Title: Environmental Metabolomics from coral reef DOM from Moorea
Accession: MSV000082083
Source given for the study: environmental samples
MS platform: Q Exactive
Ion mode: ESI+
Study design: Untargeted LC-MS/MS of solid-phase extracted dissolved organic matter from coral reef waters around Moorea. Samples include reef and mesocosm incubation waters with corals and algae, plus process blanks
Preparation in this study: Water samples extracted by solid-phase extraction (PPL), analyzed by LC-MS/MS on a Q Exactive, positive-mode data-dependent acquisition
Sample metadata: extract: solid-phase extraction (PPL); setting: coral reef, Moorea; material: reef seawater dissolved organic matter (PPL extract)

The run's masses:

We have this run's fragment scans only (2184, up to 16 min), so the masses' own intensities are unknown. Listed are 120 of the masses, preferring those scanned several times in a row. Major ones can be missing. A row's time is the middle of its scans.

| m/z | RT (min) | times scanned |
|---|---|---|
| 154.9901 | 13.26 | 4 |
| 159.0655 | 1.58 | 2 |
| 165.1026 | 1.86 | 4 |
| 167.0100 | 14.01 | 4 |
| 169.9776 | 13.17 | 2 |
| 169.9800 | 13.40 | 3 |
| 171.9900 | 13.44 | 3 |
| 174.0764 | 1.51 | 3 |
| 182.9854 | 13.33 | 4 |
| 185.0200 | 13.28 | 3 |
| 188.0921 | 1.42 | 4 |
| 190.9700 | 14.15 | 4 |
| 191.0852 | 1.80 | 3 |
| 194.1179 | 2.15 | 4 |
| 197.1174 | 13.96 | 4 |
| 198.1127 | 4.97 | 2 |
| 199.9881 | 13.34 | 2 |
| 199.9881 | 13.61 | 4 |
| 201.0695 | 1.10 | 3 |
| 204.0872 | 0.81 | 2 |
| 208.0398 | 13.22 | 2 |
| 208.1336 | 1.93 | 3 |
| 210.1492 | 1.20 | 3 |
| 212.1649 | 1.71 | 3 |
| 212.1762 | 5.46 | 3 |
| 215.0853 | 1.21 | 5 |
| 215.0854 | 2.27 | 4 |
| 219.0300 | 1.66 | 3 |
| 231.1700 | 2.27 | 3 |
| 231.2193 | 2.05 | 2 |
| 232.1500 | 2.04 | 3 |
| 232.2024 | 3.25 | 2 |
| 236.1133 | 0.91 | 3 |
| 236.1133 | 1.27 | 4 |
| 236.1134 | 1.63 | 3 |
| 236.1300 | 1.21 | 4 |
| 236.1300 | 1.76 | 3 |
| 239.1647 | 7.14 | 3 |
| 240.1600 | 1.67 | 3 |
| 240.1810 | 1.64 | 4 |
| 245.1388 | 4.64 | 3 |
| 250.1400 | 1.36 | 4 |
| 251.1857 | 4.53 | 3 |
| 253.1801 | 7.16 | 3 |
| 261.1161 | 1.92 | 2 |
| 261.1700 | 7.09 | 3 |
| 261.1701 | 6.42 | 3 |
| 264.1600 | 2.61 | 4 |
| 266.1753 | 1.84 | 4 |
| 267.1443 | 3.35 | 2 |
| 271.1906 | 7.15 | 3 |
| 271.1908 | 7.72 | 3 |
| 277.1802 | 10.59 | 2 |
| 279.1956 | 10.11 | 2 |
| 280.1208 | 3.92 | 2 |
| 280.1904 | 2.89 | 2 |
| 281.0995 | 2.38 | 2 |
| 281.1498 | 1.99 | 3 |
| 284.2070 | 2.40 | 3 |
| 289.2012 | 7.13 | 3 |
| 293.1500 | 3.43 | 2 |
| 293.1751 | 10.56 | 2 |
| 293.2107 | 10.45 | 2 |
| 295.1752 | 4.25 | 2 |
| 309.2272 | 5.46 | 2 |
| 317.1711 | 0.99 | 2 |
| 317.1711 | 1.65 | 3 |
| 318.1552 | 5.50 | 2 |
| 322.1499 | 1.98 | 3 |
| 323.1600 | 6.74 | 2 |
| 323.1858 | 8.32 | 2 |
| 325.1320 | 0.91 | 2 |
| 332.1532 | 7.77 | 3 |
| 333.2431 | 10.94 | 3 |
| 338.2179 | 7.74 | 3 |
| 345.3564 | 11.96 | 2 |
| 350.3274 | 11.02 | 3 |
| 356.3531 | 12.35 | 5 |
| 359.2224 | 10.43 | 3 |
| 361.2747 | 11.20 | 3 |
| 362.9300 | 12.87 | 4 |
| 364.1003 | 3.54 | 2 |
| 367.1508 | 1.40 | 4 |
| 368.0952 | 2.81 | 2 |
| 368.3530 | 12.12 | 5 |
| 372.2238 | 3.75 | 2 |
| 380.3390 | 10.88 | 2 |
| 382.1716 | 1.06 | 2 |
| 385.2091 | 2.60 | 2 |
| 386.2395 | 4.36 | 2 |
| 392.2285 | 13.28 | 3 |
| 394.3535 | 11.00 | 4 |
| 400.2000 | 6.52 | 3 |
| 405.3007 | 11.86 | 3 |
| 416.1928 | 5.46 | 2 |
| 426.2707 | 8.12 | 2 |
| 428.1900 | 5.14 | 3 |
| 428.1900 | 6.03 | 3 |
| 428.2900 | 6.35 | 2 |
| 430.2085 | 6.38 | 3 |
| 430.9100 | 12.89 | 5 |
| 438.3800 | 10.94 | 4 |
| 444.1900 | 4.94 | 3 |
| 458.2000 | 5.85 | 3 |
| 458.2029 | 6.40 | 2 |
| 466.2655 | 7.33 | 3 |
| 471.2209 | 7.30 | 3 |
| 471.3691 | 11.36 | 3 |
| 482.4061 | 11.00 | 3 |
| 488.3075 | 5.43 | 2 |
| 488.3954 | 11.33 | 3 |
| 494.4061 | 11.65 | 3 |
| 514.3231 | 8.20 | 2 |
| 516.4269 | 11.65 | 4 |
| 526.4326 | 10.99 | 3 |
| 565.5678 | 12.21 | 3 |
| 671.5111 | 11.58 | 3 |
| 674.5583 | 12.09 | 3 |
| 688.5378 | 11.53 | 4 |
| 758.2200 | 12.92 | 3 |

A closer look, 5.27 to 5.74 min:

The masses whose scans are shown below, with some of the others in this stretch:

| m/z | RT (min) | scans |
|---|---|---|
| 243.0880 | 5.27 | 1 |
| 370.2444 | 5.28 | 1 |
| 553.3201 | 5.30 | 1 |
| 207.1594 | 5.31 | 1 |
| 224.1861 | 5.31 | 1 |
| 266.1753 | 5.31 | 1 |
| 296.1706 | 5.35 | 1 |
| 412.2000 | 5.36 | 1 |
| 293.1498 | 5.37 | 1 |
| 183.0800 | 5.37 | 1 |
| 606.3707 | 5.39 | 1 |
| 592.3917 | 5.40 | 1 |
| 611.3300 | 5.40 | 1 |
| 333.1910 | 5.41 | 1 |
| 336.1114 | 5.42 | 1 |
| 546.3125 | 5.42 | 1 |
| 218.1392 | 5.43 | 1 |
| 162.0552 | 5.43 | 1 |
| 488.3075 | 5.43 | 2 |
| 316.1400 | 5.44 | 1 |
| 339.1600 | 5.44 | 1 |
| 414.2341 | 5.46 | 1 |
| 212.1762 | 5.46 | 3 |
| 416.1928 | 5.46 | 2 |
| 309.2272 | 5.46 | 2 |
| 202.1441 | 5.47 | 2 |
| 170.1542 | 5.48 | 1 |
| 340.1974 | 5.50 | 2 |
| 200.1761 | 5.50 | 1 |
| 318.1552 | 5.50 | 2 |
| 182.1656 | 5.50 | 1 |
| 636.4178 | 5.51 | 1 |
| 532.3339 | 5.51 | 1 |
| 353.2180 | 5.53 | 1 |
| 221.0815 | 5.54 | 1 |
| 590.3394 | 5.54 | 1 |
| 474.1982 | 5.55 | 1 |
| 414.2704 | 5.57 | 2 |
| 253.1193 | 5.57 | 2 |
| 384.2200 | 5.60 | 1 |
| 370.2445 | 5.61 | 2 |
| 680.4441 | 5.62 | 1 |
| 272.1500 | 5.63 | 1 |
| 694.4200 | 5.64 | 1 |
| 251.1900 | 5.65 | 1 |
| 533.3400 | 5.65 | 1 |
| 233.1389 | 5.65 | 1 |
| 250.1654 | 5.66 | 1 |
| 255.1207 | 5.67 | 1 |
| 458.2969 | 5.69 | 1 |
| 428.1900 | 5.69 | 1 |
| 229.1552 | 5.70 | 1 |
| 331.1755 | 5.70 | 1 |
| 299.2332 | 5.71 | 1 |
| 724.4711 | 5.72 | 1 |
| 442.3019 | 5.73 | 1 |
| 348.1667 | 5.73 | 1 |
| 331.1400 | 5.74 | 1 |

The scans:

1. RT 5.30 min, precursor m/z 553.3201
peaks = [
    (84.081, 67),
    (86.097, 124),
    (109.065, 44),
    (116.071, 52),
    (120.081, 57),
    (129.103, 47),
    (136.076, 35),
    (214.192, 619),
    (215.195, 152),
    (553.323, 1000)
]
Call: Tentative composition C22H45N6O10+. (p = 0.70).
Peak formulas, by exact mass:
  m/z 553.323 C22H45N6O10+ precursor
  m/z 214.192 C11H24N3O+
  m/z 136.076 C8H10NO+
  m/z 129.103 C6H13N2O+
  m/z 120.081 C8H10N+
  m/z 116.071 C5H10NO2+
  m/z 109.065 C7H9O+
  m/z 86.097 C5H12N+
  m/z 84.081 C5H10N+

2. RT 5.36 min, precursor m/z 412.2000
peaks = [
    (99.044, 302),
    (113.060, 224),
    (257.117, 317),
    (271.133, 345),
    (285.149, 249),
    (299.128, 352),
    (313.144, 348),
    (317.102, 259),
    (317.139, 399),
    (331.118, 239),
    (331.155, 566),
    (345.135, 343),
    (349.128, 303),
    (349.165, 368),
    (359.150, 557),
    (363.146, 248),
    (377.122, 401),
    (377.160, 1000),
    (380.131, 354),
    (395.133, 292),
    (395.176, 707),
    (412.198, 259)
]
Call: Low-mass fragments fit 113.060 C6H9O2+, 99.044 C5H7O2+.

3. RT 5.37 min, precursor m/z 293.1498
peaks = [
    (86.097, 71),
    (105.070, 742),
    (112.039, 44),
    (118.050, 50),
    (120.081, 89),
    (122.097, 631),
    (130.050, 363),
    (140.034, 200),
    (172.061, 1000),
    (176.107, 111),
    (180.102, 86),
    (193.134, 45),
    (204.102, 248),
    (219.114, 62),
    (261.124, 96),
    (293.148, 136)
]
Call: Ion C15H21N2O4+, likely [M+H]+ of C15H20N2O4; structure open. (p = 0.71).
Peak formulas, by exact mass:
  m/z 293.148 C15H21N2O4+ precursor
  m/z 261.124 C14H17N2O3+
  m/z 204.102 C12H14NO2+
  m/z 193.134 C11H17N2O+
  m/z 180.102 C10H14NO2+
  m/z 176.107 C11H14NO+
  m/z 172.061 C7H10NO4+
  m/z 140.034 C6H6NO3+
  m/z 130.050 C5H8NO3+
  m/z 122.097 C8H12N+
  m/z 120.081 C8H10N+
  m/z 118.050 C4H8NO3+
  m/z 112.039 C5H6NO2+
  m/z 105.070 C8H9+
  m/z 86.097 C5H12N+

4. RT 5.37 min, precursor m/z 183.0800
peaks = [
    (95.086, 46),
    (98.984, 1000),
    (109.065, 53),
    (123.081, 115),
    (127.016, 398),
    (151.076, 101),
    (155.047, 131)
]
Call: Low-mass fragments fit 109.065 C7H9O+.

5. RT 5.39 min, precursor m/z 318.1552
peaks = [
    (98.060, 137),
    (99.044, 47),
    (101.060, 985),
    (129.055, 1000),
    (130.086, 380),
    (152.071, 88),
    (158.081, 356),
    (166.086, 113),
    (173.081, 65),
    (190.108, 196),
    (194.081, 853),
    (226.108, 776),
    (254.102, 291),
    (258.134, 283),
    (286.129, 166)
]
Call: The ion is C14H24NO7+. (p = 1.00). Class: Carboxylic acids and derivatives.
Peak formulas, by exact mass:
  m/z 286.129 C13H20NO6+
  m/z 258.134 C12H20NO5+
  m/z 254.102 C12H16NO5+
  m/z 226.108 C11H16NO4+
  m/z 190.108 C8H16NO4+
  m/z 173.081 C8H13O4+
  m/z 166.086 C9H12NO2+
  m/z 158.081 C7H12NO3+
  m/z 152.071 C8H10NO2+
  m/z 130.086 C6H12NO2+
  m/z 129.055 C6H9O3+
  m/z 101.060 C5H9O2+
  m/z 99.044 C5H7O2+
  m/z 98.060 C5H8NO+

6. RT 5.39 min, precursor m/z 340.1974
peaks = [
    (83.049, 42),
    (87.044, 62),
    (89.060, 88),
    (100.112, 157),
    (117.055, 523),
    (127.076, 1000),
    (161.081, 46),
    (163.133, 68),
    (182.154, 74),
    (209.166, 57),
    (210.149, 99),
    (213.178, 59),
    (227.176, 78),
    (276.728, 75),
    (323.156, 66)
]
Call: Ion C14H30NO8+, likely [M+NH4]+ of C14H26O8; structure open. (p = 0.91).
Peak formulas, by exact mass:
  m/z 210.149 C12H20NO2+
  m/z 182.154 C11H20NO+
  m/z 163.133 C8H19O3+
  m/z 161.081 C7H13O4+
  m/z 127.076 C7H11O2+
  m/z 117.055 C5H9O3+
  m/z 89.060 C4H9O2+
  m/z 87.044 C4H7O2+
  m/z 83.049 C5H7O+

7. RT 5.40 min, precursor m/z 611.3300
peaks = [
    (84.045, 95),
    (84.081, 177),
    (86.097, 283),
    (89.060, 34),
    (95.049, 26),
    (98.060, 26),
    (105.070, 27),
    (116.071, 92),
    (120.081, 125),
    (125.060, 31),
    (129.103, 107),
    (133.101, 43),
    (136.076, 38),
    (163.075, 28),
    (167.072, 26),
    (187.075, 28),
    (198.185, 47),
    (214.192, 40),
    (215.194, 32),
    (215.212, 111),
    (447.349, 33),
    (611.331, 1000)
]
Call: Low-mass fragments fit 133.101 C10H13+, 129.103 C6H13N2O+, 125.060 C7H9O2+, 120.081 C8H10N+, 116.071 C5H10NO2+, 105.070 C8H9+, 98.060 C5H8NO+, 95.049 C6H7O+, 89.060 C4H9O2+, 86.097 C5H12N+, 84.081 C5H10N+, 84.045 C4H6NO+.

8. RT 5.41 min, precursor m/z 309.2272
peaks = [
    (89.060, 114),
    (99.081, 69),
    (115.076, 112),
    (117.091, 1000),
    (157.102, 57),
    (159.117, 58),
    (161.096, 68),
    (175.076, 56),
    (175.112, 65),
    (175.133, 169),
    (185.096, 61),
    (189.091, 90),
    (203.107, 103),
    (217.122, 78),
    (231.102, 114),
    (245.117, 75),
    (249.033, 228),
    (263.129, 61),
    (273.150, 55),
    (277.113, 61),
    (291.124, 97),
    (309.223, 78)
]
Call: [M+H]+ of C15H32O6; a weak lead is PPG (5), CC(O)COC(C)COC(C)COC(C)COC(C)CO or something close to it. (p = 0.55).
Peak formulas, by exact mass:
  m/z 175.133 C9H19O3+
  m/z 161.096 C11H13O+
  m/z 159.117 C12H15+
  m/z 157.102 C12H13+
  m/z 117.091 C6H13O2+
  m/z 115.076 C6H11O2+
  m/z 99.081 C6H11O+
  m/z 89.060 C4H9O2+

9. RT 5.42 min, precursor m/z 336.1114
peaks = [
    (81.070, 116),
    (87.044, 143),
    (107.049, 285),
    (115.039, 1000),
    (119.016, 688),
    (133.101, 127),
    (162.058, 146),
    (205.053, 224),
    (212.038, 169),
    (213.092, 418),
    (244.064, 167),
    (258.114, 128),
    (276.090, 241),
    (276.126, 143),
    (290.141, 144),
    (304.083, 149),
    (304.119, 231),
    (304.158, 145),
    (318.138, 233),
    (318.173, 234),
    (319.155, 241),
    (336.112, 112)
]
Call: Mass differences fit C2H4O2 to 276.090. Low-mass fragments fit 133.101 C10H13+, 115.039 C5H7O3+, 107.049 C7H7O+, 87.044 C4H7O2+, 81.070 C6H9+.

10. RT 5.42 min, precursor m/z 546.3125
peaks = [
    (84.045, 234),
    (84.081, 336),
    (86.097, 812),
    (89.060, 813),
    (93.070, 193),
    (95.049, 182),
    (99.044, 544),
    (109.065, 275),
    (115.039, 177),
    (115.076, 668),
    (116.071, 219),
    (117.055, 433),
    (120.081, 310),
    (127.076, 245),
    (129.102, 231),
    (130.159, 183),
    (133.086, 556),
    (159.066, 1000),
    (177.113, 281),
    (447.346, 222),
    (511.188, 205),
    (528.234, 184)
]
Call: Tentative composition C23H48NO13+. A better scan would help confirm this. (p = 0.82).
Peak formulas, by exact mass:
  m/z 177.113 C8H17O4+
  m/z 159.066 C7H11O4+
  m/z 133.086 C6H13O3+
  m/z 127.076 C7H11O2+
  m/z 117.055 C5H9O3+
  m/z 115.076 C6H11O2+
  m/z 115.039 C5H7O3+
  m/z 109.065 C7H9O+
  m/z 99.044 C5H7O2+
  m/z 95.049 C6H7O+
  m/z 93.070 C7H9+
  m/z 89.060 C4H9O2+

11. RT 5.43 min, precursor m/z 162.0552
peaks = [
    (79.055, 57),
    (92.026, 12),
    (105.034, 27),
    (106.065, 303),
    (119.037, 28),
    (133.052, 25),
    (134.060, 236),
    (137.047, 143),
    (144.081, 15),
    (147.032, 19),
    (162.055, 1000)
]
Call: The ion is C9H8NO2+. (p = 1.00).
Possible structures for C9H7NO2 [M+H]+ (probability):
  1-Methylisatin, CN1C(=O)C(=O)c2ccccc21, p=0.41
  Cn1c2occc2c2ccoc21, p=0.03
  something else, p=0.56
Peak formulas, by exact mass:
  m/z 162.055 C9H8NO2+ precursor
  m/z 137.047 C7H7NO2+•
  m/z 134.060 C8H8NO+
  m/z 106.065 C7H8N+
  m/z 105.034 C7H5O+
  m/z 79.055 C6H7+

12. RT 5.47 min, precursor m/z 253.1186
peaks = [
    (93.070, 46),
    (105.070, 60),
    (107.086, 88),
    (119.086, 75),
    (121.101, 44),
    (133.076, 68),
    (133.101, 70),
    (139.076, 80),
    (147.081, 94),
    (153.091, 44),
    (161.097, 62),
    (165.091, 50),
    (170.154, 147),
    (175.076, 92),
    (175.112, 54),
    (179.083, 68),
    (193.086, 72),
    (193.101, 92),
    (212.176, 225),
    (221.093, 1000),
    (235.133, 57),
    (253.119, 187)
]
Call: Ion C12H17N2O4+, likely [M+H]+ of C12H16N2O4; structure open. (p = 0.95).
Peak formulas, by exact mass:
  m/z 253.119 C12H17N2O4+ precursor
  m/z 221.093 C11H13N2O3+
  m/z 193.086 C11H13O3+
  m/z 175.076 C11H11O2+
  m/z 165.091 C10H13O2+
  m/z 161.097 C11H13O+
  m/z 153.091 C9H13O2+
  m/z 147.081 C10H11O+
  m/z 139.076 C8H11O2+
  m/z 133.101 C10H13+
  m/z 133.076 C8H9N2+
  m/z 121.101 C9H13+
  m/z 119.086 C9H11+
  m/z 107.086 C8H11+
  m/z 105.070 C8H9+
  m/z 93.070 C7H9+

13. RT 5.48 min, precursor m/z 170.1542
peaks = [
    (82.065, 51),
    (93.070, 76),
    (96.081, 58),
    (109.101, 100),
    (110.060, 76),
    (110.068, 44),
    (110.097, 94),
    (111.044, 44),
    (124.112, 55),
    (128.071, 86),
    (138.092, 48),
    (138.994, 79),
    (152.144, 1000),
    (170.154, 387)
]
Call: The ion is C10H20NO+. (p = 0.98).
Peak formulas, by exact mass:
  m/z 170.154 C10H20NO+ precursor
  m/z 152.144 C10H18N+
  m/z 124.112 C8H14N+
  m/z 110.097 C7H12N+
  m/z 109.101 C8H13+
  m/z 96.081 C6H10N+
  m/z 93.070 C7H9+
  m/z 82.065 C5H8N+

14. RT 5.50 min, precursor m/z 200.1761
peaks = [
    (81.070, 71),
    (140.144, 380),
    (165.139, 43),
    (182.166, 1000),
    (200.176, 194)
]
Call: The ion is C10H22N3O+. (p = 1.00).
Peak formulas, by exact mass:
  m/z 200.176 C10H22N3O+ precursor
  m/z 182.166 C10H20N3+
  m/z 165.139 C10H17N2+
  m/z 140.144 C9H18N+
  m/z 81.070 C6H9+

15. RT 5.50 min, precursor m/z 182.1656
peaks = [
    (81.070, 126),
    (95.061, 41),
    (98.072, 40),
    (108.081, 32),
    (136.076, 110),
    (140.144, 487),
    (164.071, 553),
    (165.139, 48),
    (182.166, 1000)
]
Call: The ion is C10H20N3+.

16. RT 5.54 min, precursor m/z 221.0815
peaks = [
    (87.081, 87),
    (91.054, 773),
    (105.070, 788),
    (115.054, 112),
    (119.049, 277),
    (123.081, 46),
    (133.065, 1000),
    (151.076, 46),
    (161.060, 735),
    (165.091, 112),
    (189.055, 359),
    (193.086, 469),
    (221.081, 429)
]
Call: The ion is C12H13O4+. (p = 1.00).
Peak formulas, by exact mass:
  m/z 221.081 C12H13O4+ precursor
  m/z 193.086 C11H13O3+
  m/z 189.055 C11H9O3+
  m/z 165.091 C10H13O2+
  m/z 161.060 C10H9O2+
  m/z 151.076 C9H11O2+
  m/z 133.065 C9H9O+
  m/z 123.081 C8H11O+
  m/z 119.049 C8H7O+
  m/z 115.054 C9H7+
  m/z 105.070 C8H9+
  m/z 91.054 C7H7+

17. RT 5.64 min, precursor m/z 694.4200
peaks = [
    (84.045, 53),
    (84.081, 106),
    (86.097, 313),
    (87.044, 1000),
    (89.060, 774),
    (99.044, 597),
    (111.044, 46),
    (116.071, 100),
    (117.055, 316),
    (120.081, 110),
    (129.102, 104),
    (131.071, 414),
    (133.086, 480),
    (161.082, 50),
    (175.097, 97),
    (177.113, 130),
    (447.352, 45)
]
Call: Tentative composition C30H64NO16+. A better scan would help confirm this. (p = 0.57).
Peak formulas, by exact mass:
  m/z 177.113 C8H17O4+
  m/z 175.097 C8H15O4+
  m/z 161.082 C7H13O4+
  m/z 133.086 C6H13O3+
  m/z 131.071 C6H11O3+
  m/z 117.055 C5H9O3+
  m/z 111.044 C6H7O2+
  m/z 99.044 C5H7O2+
  m/z 89.060 C4H9O2+
  m/z 87.044 C4H7O2+

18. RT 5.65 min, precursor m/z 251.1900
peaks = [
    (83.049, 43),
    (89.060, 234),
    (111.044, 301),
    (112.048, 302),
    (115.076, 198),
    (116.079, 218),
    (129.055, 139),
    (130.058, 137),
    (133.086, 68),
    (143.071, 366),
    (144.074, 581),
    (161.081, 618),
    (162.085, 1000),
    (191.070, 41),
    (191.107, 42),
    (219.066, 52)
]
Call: No confident match or formula.

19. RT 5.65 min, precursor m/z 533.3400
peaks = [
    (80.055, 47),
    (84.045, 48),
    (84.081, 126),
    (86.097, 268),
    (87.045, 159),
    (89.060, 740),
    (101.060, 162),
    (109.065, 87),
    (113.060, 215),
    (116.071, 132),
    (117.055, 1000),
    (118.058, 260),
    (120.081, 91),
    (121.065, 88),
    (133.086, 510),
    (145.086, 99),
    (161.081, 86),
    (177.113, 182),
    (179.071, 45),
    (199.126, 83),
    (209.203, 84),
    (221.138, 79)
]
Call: Low-mass fragments fit 145.086 C7H13O3+, 133.086 C6H13O3+, 121.065 C8H9O+, 120.081 C8H10N+, 117.055 C5H9O3+, 116.071 C5H10NO2+, 113.060 C6H9O2+, 109.065 C7H9O+, 101.060 C5H9O2+, 89.060 C4H9O2+, 87.045 C4H7O2+, 86.097 C5H12N+, 84.081 C5H10N+.

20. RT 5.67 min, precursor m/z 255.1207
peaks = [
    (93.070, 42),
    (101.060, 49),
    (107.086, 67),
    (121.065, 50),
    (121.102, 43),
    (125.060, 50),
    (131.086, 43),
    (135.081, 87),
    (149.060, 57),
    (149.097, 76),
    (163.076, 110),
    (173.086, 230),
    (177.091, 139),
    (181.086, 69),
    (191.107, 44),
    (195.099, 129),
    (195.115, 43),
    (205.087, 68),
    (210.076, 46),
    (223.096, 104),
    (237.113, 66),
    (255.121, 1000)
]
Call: Tentative composition C11H20NaO5+. A better scan would help confirm this. (p = 0.74).
Peak formulas, by exact mass:
  m/z 255.121 C11H20NaO5+ precursor
  m/z 195.099 C9H16NaO3+
  m/z 181.086 C10H13O3+
  m/z 177.091 C11H13O2+
  m/z 163.076 C10H11O2+
  m/z 149.097 C10H13O+
  m/z 149.060 C9H9O2+
  m/z 135.081 C9H11O+
  m/z 131.086 C10H11+
  m/z 125.060 C7H9O2+
  m/z 121.102 C9H13+
  m/z 121.065 C8H9O+
  m/z 107.086 C8H11+
  m/z 101.060 C5H9O2+
  m/z 93.070 C7H9+

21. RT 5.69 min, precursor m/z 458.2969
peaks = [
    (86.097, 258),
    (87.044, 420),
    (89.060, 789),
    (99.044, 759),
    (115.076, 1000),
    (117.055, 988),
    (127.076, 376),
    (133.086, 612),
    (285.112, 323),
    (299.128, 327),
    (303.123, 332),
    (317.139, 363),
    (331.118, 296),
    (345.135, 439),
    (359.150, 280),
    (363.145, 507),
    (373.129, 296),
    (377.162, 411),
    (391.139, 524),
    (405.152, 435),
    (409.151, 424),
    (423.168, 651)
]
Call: Tentative composition C20H44NO10+. A better scan would help confirm this. Some main peaks are unassigned, so the spectrum may be mixed.

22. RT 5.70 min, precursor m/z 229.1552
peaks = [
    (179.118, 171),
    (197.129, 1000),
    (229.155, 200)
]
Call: Ion C11H21N2O3+, likely [M+H]+ of C11H20N2O3; structure open. (p = 0.99).
Possible structures for C11H20N2O3 [M+H]+ (probability):
  Desthiobiotin methyl ester, COC(=O)CCCCCC1NC(=O)NC1C, p=0.46
  something else, p=0.54
Peak formulas, by exact mass:
  m/z 229.155 C11H21N2O3+ precursor
  m/z 197.129 C10H17N2O2+
  m/z 179.118 C10H15N2O+

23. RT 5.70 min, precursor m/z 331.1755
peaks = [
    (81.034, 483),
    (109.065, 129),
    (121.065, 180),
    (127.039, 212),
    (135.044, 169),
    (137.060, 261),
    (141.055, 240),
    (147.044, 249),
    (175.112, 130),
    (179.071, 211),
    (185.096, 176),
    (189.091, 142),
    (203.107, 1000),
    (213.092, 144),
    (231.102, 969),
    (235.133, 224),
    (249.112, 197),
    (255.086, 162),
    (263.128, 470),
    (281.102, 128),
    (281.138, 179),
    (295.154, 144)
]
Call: Tentative composition C16H27O7+. (p = 0.59).
Peak formulas, by exact mass:
  m/z 295.154 C16H23O5+
  m/z 281.138 C15H21O5+
  m/z 263.128 C15H19O4+
  m/z 249.112 C14H17O4+
  m/z 235.133 C14H19O3+
  m/z 231.102 C14H15O3+
  m/z 213.092 C14H13O2+
  m/z 203.107 C13H15O2+
  m/z 185.096 C13H13O+
  m/z 179.071 C10H11O3+
  m/z 175.112 C12H15O+
  m/z 147.044 C9H7O2+
  m/z 141.055 C7H9O3+
  m/z 137.060 C8H9O2+
  m/z 135.044 C8H7O2+
  m/z 127.039 C6H7O3+
  m/z 121.065 C8H9O+
  m/z 109.065 C7H9O+
  m/z 81.034 C5H5O+

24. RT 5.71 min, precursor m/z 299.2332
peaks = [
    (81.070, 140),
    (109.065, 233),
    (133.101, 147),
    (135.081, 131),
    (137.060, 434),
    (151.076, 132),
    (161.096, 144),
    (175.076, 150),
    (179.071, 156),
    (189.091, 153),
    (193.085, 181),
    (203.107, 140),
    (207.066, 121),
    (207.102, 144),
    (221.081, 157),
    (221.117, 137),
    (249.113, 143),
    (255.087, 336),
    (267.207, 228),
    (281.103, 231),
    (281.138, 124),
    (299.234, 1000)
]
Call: Mass differences fit CH4O to 267.207. Low-mass fragments fit 135.081 C9H11O+, 133.101 C10H13+, 109.065 C7H9O+, 81.070 C6H9+.

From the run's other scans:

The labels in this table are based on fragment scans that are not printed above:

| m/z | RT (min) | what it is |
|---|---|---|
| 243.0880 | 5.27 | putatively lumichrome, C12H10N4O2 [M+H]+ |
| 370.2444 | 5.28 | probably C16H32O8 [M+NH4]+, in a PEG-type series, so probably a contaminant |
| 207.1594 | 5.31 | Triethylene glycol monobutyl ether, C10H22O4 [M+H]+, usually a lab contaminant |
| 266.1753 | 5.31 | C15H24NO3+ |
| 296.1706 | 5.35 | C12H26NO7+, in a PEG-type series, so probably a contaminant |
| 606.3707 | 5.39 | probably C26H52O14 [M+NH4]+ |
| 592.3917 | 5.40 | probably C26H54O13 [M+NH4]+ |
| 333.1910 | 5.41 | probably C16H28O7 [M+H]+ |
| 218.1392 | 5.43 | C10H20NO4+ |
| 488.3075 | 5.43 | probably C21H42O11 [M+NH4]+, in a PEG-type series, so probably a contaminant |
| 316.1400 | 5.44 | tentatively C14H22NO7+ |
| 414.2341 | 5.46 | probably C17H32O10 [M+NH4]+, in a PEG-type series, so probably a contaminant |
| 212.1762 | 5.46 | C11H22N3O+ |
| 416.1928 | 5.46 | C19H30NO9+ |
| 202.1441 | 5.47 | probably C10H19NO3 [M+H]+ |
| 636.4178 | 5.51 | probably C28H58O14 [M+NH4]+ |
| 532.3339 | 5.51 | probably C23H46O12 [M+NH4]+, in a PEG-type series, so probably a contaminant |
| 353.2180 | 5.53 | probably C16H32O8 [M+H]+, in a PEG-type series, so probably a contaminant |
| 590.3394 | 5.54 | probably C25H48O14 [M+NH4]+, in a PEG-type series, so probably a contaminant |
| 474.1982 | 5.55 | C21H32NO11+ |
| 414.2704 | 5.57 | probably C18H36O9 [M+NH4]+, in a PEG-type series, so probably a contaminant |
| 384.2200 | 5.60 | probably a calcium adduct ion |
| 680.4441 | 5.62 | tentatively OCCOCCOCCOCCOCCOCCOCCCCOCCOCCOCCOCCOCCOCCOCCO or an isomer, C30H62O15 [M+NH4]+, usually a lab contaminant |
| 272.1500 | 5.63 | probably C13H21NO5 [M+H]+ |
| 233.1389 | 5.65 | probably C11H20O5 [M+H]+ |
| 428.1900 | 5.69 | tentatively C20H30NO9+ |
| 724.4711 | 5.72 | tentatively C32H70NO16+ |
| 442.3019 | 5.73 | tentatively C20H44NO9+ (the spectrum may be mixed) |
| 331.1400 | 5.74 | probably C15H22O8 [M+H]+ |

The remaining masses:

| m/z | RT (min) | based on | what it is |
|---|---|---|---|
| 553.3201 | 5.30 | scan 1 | tentatively C22H45N6O10+ |
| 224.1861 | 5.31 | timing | probably [M+NH4]+ of the molecule that gives 207.1594 (Triethylene glycol monobutyl ether), usually a lab contaminant |
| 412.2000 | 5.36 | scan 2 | unknown |
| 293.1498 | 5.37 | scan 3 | probably C15H20N2O4 [M+H]+ |
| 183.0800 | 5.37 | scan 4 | unknown |
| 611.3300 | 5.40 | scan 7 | unknown |
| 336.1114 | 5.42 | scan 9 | unknown |
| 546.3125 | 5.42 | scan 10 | tentatively C23H48NO13+, in a PEG-type series, so probably a contaminant |
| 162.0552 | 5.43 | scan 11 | C9H8NO2+ |
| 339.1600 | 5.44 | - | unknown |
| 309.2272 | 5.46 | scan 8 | tentatively PPG (5) or an isomer, C15H32O6 [M+H]+, usually a lab contaminant |
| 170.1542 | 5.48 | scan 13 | C10H20NO+ |
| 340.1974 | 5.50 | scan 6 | probably C14H26O8 [M+NH4]+, in a PEG-type series, so probably a contaminant |
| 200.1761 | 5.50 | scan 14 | C10H22N3O+ |
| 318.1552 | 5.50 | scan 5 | C14H24NO7+ |
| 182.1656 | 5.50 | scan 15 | probably C10H20N3+ |
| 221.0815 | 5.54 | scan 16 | C12H13O4+ |
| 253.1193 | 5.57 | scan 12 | probably C12H16N2O4 [M+H]+ |
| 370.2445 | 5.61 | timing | probably [M+NH4]+ of the molecule that gives 353.2180 (C16H32O8), in a PEG-type series, so probably a contaminant |
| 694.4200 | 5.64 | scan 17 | tentatively C30H64NO16+ |
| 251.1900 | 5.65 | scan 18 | unknown |
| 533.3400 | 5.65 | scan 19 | unknown |
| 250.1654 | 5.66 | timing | probably [M+NH4]+ of the molecule that gives 233.1389 (C11H20O5) |
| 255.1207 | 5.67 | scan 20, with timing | probably [M+Na]+ of the molecule that gives 233.1389 (C11H20O5) |
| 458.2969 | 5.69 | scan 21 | tentatively C20H44NO10+ (the spectrum may be mixed), in a PEG-type series, so probably a contaminant |
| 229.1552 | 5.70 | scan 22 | probably C11H20N2O3 [M+H]+ |
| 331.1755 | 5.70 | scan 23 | tentatively C16H27O7+ |
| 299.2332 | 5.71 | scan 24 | unknown |
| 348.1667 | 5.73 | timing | probably [M+NH4]+ of the molecule that gives 331.1400 (C15H22O8) |

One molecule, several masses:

- At 5.31 min, 2 masses probably come from one molecule, Triethylene glycol monobutyl ether (C10H22O4), usually a lab contaminant: 207.1594 [M+H]+ and 224.1861 [M+NH4]+.
- At 5.53 min, 2 masses probably come from one molecule, C16H32O8, in a PEG-type series, so probably a contaminant: 353.2180 [M+H]+ and 370.2445 [M+NH4]+.
- At 5.65 min, 3 masses probably come from one molecule, C11H20O5: 233.1389 [M+H]+, 255.1207 [M+Na]+ and 250.1654 [M+NH4]+.
- At 5.74 min, 2 masses probably come from one molecule, C15H22O8: 331.1400 [M+H]+ and 348.1667 [M+NH4]+.